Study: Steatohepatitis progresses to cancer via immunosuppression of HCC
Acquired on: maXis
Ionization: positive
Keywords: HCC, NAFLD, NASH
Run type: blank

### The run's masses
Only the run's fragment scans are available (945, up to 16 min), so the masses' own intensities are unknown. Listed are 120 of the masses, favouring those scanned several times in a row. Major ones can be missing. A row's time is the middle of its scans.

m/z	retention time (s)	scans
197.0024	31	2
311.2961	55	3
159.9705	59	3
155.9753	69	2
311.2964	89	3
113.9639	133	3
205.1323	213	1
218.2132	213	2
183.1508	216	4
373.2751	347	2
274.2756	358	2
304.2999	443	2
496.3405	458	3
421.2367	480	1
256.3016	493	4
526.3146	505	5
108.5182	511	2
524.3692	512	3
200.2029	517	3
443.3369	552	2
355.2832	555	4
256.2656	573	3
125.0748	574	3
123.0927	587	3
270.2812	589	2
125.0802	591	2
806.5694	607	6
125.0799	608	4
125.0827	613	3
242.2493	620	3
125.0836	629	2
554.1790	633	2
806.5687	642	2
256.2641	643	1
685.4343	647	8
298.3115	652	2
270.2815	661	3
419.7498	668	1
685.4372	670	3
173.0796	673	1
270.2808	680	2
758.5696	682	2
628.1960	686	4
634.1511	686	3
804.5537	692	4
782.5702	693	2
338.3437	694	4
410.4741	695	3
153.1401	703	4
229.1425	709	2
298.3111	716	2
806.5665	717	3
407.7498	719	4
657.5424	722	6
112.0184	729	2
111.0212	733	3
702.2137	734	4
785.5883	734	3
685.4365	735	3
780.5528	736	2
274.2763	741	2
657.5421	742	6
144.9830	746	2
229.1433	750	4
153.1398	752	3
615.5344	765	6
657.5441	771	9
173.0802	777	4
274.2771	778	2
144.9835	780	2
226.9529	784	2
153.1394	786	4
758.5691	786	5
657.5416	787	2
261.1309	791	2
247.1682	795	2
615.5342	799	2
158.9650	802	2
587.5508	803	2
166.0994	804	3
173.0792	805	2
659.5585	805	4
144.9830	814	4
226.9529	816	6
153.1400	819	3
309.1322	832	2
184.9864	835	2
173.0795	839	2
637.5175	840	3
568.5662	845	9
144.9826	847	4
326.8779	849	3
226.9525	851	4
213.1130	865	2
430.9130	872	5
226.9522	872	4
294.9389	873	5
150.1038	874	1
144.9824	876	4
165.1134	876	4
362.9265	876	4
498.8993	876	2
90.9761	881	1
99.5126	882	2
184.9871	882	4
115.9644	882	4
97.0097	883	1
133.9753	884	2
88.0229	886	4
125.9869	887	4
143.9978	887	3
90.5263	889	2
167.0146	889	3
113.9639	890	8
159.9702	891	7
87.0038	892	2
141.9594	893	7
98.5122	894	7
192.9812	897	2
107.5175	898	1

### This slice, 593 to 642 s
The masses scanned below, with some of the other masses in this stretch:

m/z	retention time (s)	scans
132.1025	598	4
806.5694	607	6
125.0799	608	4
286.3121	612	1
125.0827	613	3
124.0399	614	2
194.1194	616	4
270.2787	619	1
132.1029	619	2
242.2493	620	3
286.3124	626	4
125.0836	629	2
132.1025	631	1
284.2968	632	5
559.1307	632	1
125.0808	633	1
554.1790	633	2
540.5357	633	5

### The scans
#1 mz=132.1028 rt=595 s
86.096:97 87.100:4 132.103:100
Neutral losses: CH2O2 to 86.096. [M+H]+ of C6H13NO2; a weak lead is Leucine, CC(C)CC(N)C(=O)O or something close to it. Estimated probability 0.60. Likely class: Carboxylic acids and derivatives.

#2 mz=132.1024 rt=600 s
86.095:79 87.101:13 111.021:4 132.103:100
[M+H]+ of C6H13NO2; a weak lead is Leucine, CC(C)CC(N)C(=O)O or something close to it. Estimated probability 0.64. Likely class: Carboxylic acids and derivatives.

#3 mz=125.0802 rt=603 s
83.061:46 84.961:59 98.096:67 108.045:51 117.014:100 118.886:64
Reads as inorganic or metal-containing ion. A better scan would help confirm this. Estimated probability 0.67.

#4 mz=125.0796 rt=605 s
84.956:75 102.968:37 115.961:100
Reads as inorganic or metal-containing ion. A better scan would help confirm this. Estimated probability 0.72.

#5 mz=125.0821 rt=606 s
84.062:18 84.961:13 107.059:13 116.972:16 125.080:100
Reads as inorganic or metal-containing ion. A better scan would help confirm this. Estimated probability 0.69.

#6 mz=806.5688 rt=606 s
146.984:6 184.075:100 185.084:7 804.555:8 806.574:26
Assigned product ions: 184.075 C12H10NO+, 146.984 C4H4O4P+. C46H81NO8P+; most likely C46H80NO8P as [M+H]+. No structure assigned. Estimated probability 0.82. Likely class: Glycerophospholipids.

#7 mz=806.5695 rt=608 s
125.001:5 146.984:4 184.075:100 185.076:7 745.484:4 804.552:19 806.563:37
Fragments: 146.984 C4H4O4P+, 125.001 C2H6O4P+. C46H81NO8P+; most likely C46H80NO8P as [M+H]+. No structure assigned. Estimated probability 0.98. Likely class: Glycerophospholipids.

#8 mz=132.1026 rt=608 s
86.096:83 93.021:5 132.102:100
C6H14NO2+; most likely C6H13NO2 as [M+H]+. No structure assigned. Estimated probability 0.88. Likely class: Carboxylic acids and derivatives. A better scan would help confirm this.

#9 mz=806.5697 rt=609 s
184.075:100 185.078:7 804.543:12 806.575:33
Likely the lipid PC 38:6 (C46H80NO8P, [M+H]+). Estimated probability 0.75.

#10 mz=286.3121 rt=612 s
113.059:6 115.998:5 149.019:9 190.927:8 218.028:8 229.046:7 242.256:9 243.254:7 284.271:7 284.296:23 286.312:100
Ion formula probably C18H40NO+. A better scan would help confirm this.

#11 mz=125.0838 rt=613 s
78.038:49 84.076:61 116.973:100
Reads as inorganic or metal-containing ion. A better scan would help confirm this. Estimated probability 0.64.

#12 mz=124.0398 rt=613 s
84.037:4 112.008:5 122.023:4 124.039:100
Ion formula probably C6H6NO2+. A better scan would help confirm this.

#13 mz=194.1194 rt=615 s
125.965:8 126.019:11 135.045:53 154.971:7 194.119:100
Neutral losses: C3H9N to 135.045. The ion is C11H16NO2+. A better scan would help confirm this. Estimated probability 0.97.

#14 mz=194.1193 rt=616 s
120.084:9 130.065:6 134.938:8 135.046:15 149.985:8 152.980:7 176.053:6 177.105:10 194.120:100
Neutral losses: C3H9N to 135.046. The ion is C11H16NO2+. A better scan would help confirm this.

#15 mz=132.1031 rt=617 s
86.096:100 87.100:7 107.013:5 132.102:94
C6H14NO2+; most likely C6H13NO2 as [M+H]+. No structure assigned. Estimated probability 0.90. Likely class: Carboxylic acids and derivatives. A better scan would help confirm this.
Candidates for C6H13NO2 [M+H]+, with the chance of each: Leucine, CC(C)CC(N)C(=O)O, p=45%; Isoleucine, CCC(C)C(N)C(=O)O, p=7%; something else, p=48%

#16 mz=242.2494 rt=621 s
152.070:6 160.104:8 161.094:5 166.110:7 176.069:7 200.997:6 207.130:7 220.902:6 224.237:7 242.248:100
Neutral losses: H2O to 224.237. Ion formula probably C15H32NO+. A better scan would help confirm this.

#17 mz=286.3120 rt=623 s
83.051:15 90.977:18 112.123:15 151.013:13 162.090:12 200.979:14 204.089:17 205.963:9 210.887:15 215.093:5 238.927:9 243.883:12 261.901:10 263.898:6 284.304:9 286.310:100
Ion formula probably C18H40NO+. A better scan would help confirm this.

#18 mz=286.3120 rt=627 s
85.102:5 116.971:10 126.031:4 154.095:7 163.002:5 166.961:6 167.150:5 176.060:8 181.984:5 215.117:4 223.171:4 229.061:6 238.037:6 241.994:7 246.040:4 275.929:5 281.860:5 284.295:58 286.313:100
Ion formula probably C18H40NO+. A better scan would help confirm this.

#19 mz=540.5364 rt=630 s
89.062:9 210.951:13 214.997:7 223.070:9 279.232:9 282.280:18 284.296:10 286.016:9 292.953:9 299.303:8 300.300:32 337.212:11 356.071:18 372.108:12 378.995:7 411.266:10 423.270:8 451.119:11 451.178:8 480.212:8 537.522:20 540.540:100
Ion formula probably C34H70NO3+. A better scan would help confirm this.

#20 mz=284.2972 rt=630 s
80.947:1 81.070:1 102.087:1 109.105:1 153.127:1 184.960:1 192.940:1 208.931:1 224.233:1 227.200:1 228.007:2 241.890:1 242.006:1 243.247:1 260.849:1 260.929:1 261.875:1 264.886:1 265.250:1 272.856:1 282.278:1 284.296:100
Ion formula probably C18H38NO+. A better scan would help confirm this.

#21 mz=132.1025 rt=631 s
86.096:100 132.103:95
Neutral losses: CH2O2 to 86.096. [M+H]+ of C6H13NO2; a weak lead is Leucine, CC(C)CC(N)C(=O)O or something close to it. Estimated probability 0.60. Likely class: Carboxylic acids and derivatives.

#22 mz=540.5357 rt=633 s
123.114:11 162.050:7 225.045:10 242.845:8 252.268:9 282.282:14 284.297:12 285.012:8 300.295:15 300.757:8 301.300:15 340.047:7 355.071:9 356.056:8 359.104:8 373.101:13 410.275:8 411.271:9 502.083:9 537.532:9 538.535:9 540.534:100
Ion formula probably C34H70NO3+. A better scan would help confirm this.

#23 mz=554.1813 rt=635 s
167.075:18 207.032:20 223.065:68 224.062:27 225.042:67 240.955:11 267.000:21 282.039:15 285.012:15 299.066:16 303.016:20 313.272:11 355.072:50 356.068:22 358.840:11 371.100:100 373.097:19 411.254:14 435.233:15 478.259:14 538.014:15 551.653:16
Reads as siloxane background ion. A better scan would help confirm this. Estimated probability 0.84.

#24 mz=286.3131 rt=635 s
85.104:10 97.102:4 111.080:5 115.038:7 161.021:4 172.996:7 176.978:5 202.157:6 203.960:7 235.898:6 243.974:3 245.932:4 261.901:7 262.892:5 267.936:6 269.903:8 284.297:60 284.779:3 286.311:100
Ion formula probably C18H40NO+. A better scan would help confirm this.

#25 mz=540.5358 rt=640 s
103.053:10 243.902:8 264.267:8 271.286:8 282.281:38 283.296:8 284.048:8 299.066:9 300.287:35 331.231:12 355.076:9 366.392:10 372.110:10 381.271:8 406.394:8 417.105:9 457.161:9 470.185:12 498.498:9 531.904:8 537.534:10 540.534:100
Peaks explained: 300.287 C18H38NO2+, 282.281 C18H36NO+. Ion formula probably C34H70NO3+.

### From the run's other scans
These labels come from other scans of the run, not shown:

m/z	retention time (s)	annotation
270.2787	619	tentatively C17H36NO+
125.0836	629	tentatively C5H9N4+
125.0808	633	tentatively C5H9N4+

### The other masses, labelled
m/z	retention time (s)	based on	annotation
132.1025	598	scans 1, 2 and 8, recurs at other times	tentatively Leucine or an isomer, C6H13NO2 [M+H]+ (perhaps background, or a peak's tail)
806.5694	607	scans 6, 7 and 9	likely PC 38:6, C46H80NO8P [M+H]+
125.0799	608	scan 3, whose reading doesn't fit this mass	unknown
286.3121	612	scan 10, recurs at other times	tentatively C18H40NO+ (perhaps background, or a peak's tail)
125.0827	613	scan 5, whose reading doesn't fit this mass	unknown
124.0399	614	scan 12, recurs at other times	tentatively C6H6NO2+ (perhaps background, or a peak's tail)
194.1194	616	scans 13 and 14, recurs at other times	probably C11H16NO2+ (perhaps background, or a peak's tail)
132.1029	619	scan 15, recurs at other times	probably C6H13NO2 [M+H]+ (perhaps background, or a peak's tail)
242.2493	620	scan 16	tentatively C15H32NO+
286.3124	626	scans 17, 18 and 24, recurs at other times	tentatively C18H40NO+ (perhaps background, or a peak's tail)
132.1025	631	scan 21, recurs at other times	tentatively Leucine or an isomer, C6H13NO2 [M+H]+ (perhaps background, or a peak's tail)
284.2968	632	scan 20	tentatively C18H38NO+
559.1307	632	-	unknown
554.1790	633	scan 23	probably a siloxane background ion
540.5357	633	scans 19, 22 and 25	tentatively C34H70NO3+